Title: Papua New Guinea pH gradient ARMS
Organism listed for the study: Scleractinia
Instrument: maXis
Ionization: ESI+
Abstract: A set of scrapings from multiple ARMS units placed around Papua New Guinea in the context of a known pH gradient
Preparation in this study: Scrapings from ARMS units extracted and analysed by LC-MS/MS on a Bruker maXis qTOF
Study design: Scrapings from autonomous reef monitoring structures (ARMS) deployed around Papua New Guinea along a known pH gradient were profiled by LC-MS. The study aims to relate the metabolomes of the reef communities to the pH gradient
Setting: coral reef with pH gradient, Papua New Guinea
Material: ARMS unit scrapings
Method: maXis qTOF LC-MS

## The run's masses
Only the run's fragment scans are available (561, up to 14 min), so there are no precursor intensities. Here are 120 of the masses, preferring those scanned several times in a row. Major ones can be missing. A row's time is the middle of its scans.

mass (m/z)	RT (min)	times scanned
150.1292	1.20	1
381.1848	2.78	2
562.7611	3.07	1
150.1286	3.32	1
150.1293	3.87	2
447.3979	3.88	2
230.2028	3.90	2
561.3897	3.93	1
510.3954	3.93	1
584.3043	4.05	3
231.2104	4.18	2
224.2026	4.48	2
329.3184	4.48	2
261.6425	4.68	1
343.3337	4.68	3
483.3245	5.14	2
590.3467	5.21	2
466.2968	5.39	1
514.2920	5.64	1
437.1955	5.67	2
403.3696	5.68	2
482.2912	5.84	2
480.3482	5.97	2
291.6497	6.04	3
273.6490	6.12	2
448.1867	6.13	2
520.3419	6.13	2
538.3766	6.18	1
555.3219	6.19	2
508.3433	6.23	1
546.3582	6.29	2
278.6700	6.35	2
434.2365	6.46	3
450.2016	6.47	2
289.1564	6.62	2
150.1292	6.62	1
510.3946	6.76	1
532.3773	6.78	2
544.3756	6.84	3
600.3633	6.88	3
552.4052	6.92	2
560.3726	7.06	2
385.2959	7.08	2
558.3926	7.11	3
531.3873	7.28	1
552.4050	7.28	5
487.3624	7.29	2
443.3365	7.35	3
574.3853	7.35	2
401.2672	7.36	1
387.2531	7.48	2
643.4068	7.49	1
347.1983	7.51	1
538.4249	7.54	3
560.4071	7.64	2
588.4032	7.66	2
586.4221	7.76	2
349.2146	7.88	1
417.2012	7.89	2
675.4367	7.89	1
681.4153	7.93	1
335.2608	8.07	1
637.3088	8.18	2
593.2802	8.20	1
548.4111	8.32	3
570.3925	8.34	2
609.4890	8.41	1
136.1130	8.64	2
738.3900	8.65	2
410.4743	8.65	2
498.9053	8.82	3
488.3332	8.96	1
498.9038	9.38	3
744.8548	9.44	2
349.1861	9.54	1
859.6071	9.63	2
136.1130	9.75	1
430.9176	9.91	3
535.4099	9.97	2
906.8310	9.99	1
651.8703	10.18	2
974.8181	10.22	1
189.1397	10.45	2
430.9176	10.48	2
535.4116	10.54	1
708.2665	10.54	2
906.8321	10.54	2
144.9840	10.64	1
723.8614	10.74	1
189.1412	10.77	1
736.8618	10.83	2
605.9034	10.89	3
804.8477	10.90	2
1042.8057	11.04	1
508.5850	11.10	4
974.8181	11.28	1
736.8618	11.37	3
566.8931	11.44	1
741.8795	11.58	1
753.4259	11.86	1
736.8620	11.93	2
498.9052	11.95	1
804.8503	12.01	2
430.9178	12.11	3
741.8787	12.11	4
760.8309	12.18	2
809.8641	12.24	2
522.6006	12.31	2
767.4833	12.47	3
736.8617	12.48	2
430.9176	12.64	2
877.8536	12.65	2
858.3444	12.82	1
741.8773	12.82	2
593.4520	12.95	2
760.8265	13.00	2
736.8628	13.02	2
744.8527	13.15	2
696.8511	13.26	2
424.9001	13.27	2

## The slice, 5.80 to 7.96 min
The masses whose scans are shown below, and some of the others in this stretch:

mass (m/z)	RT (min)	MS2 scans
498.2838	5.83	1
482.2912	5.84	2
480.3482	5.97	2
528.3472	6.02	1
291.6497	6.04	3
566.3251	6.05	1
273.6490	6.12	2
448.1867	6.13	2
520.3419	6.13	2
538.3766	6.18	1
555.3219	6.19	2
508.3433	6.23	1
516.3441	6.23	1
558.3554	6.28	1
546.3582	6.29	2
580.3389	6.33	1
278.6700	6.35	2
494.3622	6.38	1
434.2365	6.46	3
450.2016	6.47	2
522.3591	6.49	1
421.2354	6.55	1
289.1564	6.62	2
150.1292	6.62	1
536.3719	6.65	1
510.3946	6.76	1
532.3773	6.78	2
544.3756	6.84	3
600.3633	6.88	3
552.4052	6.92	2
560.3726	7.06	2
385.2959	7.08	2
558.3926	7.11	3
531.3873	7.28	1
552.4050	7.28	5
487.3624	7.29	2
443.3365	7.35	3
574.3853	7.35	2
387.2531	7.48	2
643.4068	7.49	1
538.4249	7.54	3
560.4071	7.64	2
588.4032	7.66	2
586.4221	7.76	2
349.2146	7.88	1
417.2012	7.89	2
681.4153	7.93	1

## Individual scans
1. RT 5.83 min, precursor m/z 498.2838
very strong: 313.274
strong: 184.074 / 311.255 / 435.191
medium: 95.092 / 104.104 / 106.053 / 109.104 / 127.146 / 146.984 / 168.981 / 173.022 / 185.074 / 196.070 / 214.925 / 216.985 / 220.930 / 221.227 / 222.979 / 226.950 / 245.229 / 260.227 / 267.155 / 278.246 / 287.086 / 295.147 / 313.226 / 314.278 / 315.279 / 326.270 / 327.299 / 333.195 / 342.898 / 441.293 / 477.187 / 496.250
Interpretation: Tentative composition C22H45NO9P+. (p = 0.54)

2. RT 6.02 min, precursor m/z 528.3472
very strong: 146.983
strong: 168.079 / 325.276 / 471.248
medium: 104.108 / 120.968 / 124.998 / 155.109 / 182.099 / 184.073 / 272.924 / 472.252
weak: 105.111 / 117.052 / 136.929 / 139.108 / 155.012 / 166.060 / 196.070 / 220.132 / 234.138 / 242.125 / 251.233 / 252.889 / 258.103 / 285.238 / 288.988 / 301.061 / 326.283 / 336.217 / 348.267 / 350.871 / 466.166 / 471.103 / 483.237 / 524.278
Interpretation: Tentative composition C28H51NO6P+. A better scan would help confirm this. (p = 0.74)

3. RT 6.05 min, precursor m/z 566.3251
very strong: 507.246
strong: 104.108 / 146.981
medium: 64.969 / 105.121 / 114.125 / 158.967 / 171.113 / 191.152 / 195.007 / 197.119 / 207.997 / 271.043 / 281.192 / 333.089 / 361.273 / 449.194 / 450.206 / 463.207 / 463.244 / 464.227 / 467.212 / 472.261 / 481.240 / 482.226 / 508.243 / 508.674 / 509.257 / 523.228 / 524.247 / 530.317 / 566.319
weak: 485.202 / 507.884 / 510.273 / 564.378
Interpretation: Mass differences fit C3H9N to 507.246. Tentative composition C28H50NNaO7P+. A better scan would help confirm this. (p = 0.78)

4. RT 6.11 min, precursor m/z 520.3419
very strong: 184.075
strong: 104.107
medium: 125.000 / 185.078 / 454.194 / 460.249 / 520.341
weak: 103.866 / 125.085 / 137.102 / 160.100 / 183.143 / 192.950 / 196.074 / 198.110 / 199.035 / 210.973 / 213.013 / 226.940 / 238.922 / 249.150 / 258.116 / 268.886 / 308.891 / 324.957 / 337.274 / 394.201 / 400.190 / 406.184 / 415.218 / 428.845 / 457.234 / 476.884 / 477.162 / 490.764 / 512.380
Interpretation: Tentatively the lipid LPC 18:2 (C26H50NO7P, [M+H]+). (p = 0.57)

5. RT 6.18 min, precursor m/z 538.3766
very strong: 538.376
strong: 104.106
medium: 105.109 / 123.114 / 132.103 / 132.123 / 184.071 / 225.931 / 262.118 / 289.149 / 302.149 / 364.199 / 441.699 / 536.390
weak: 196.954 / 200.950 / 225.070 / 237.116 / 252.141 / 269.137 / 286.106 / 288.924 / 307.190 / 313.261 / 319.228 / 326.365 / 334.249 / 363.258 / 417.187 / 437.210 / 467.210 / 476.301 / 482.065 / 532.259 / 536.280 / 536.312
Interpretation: Tentative composition C30H52NO7+. A better scan would help confirm this.

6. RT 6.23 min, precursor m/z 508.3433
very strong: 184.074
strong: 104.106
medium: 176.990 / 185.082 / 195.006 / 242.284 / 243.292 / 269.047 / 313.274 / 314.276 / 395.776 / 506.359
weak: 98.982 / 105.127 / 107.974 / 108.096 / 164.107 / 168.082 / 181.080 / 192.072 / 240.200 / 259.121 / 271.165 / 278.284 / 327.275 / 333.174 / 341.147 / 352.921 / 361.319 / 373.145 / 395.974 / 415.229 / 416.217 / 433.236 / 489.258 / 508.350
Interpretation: Tentatively the lipid LPC 17:1 (C25H50NO7P, [M+H]+). A better scan would help confirm this. (p = 0.68)

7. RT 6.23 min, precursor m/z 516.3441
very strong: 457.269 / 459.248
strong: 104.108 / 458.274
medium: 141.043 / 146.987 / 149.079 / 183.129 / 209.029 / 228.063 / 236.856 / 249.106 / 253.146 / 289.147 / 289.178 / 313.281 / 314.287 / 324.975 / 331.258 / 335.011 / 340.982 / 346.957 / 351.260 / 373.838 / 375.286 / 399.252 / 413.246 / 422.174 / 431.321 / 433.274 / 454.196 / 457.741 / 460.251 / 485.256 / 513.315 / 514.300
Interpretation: Mass differences fit C3H9N to 457.269. Tentative composition C25H52NNaO6P+. A better scan would help confirm this.

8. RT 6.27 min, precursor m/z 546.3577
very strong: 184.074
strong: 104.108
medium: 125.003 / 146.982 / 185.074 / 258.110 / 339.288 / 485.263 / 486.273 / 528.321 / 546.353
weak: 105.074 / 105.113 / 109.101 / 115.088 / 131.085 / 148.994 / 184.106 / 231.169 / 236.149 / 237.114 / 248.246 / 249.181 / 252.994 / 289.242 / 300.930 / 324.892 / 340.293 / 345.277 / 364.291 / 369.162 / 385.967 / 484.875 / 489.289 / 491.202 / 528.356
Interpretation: Tentatively the lipid LPC 20:3 (C28H52NO7P, [M+H]+). (p = 0.57)

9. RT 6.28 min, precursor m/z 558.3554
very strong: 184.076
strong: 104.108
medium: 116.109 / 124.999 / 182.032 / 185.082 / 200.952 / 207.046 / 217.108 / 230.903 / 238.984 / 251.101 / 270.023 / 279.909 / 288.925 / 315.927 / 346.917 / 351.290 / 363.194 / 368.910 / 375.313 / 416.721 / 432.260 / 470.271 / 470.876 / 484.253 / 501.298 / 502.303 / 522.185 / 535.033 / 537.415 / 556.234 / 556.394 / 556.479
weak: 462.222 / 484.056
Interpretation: Likely the lipid LPC 21:4 (C29H52NO7P, [M+H]+). A better scan would help confirm this. (p = 0.77)

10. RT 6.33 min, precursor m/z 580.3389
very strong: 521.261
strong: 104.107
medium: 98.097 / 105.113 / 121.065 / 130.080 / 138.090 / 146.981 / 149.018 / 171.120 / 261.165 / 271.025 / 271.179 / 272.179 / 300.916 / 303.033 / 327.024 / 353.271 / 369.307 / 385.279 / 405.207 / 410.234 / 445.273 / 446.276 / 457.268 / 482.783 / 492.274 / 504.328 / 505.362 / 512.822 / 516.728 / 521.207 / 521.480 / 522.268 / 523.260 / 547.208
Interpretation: Appears at about the same time as scan 9, and the two masses fit one molecule, C29H52NO7P, as [M+H]+ there and [M+Na]+ here. Mass differences fit C3H9N to 521.261. Tentatively the lipid LPC 21:4 (C29H52NO7P, [M+Na]+). This ion alone may not settle the call. (p = 0.56)

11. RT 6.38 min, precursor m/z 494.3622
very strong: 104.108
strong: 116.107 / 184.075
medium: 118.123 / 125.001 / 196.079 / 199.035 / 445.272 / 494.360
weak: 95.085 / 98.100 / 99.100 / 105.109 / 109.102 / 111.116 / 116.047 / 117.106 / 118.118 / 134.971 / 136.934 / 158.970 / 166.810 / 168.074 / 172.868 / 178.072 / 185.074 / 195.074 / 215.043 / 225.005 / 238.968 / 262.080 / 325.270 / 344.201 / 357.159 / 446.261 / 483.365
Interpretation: Likely the lipid LPC O-17:1 (C25H52NO6P, [M+H]+). (p = 0.74)

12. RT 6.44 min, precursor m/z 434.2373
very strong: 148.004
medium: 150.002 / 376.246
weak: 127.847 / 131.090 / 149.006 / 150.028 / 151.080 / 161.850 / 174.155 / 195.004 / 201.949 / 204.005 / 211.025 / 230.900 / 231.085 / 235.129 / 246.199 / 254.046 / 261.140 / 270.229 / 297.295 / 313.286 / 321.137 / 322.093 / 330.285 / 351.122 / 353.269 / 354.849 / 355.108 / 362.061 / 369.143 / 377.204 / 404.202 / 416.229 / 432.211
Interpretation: C22H37NNaO4S+; most likely C22H37NO4S as [M+Na]+. No structure assigned. This ion alone may not settle the call. (p = 0.76)

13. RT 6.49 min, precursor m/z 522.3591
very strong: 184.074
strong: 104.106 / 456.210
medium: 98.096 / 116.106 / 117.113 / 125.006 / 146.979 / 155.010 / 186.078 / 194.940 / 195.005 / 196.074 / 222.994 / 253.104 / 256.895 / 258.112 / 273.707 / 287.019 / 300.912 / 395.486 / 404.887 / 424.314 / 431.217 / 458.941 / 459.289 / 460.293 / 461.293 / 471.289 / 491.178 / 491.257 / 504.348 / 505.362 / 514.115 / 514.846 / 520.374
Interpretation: Mass differences fit H2O to 504.348. Composition C26H53NO7P+; not identified further. A better scan would help confirm this.

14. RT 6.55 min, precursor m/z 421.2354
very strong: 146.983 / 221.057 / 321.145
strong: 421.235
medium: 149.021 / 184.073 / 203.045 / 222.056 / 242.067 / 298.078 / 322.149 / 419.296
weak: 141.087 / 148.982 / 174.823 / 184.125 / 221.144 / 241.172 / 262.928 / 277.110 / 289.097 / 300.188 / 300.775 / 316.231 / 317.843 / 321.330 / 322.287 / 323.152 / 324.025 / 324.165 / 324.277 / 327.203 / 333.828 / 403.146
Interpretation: Tentatively Tri(butoxyethyl)phosphate, CCCCOCCOP(=O)(OCCOCCCC)OCCOCCCC (C18H39O7P, [M+Na]+). (p = 0.62). Class: Organic phosphoric acids and derivatives.
Candidates for C18H39O7P [M+Na]+, with the chance of each: Tri(butoxyethyl)phosphate, CCCCOCCOP(=O)(OCCOCCCC)OCCOCCCC, p=67%; not listed, p=33%

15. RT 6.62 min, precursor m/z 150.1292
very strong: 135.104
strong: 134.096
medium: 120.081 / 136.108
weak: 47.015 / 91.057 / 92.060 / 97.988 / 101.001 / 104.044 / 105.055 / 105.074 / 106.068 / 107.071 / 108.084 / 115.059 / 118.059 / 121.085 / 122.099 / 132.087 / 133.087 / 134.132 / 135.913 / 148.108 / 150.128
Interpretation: Tentative composition C10H16N+. A better scan would help confirm this. (p = 0.69)

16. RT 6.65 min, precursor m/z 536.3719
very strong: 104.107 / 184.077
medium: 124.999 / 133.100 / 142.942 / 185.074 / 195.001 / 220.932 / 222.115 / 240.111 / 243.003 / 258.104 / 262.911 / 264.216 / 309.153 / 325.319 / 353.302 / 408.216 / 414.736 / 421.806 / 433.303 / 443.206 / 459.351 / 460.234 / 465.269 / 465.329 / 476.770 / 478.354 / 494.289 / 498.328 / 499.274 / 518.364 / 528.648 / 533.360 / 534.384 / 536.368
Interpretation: Mass differences fit H2O to 518.364. Likely the lipid LPC 19:1 (C27H54NO7P, [M+H]+). (p = 0.74)

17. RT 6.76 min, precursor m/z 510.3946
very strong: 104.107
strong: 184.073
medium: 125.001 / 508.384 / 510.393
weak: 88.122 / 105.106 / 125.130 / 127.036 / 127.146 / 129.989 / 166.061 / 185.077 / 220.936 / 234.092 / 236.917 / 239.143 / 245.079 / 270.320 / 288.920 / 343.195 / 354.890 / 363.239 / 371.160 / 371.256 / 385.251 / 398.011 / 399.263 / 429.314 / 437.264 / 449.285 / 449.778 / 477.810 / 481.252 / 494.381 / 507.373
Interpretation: C26H57NO6P+; most likely C26H56NO6P as [M+H]+. No structure assigned. (p = 0.81) Class: Glycerophospholipids.

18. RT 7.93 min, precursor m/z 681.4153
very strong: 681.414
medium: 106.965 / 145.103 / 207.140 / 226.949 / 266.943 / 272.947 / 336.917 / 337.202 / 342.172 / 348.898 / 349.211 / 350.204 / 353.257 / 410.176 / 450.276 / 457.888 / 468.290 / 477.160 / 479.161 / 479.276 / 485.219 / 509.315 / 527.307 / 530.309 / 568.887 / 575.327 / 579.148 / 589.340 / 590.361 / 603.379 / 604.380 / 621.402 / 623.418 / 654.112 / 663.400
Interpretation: Mass differences fit H2O to 663.400. Tentative composition C42H58NaO6+. This ion alone may not settle the call.

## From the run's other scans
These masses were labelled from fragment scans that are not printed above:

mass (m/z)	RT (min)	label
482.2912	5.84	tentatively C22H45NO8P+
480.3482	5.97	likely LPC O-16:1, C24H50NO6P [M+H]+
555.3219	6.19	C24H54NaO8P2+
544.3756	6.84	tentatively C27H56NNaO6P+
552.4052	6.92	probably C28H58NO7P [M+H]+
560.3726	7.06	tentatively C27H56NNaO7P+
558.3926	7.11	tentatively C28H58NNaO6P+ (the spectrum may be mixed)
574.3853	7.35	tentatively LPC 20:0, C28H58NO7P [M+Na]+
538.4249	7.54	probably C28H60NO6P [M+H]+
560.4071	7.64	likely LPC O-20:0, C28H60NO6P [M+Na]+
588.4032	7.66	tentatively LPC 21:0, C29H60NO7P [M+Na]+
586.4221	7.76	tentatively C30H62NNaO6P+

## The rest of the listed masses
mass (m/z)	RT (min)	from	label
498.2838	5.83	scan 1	tentatively C22H45NO9P+
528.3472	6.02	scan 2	tentatively C28H51NO6P+
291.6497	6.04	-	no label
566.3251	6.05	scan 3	tentatively C28H50NNaO7P+
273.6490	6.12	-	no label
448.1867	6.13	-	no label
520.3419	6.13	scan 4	tentatively LPC 18:2, C26H50NO7P [M+H]+
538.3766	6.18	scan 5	tentatively C30H52NO7+
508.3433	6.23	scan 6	tentatively LPC 17:1, C25H50NO7P [M+H]+
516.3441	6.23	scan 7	tentatively C25H52NNaO6P+
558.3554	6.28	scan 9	likely LPC 21:4, C29H52NO7P [M+H]+
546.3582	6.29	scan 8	tentatively LPC 20:3, C28H52NO7P [M+H]+
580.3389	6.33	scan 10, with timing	probably [M+Na]+ of the molecule that gives 558.3554 (likely LPC 21:4)
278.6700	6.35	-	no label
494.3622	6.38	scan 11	likely LPC O-17:1, C25H52NO6P [M+H]+
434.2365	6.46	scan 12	probably C22H37NO4S [M+Na]+
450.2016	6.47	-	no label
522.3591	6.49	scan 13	probably C26H53NO7P+
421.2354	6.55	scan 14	tentatively Tri(butoxyethyl)phosphate, C18H39O7P [M+Na]+, usually a lab contaminant
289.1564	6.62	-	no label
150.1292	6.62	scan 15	tentatively C10H16N+
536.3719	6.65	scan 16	likely LPC 19:1, C27H54NO7P [M+H]+
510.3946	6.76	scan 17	probably C26H56NO6P [M+H]+
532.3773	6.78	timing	probably [M+Na]+ of the molecule that gives 510.3946 (C26H56NO6P)
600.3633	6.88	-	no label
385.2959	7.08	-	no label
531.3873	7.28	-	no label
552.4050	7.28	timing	probably [M+H]+ of the molecule that gives 574.3853 (tentatively LPC 20:0)
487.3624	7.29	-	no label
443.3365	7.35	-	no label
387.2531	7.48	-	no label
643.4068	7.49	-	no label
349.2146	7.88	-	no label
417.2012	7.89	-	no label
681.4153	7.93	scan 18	tentatively C42H58NaO6+

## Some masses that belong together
- At 6.28 min, 2 masses probably come from one molecule, likely LPC 21:4 (C29H52NO7P): 558.3554 [M+H]+ and 580.3389 [M+Na]+.
- At 6.76 min, 2 masses probably come from one molecule, C26H56NO6P: 510.3946 [M+H]+ and 532.3773 [M+Na]+.
- At 7.35 min, 2 masses probably come from one molecule, tentatively LPC 20:0 (C28H58NO7P): 574.3853 [M+Na]+ and 552.4050 [M+H]+.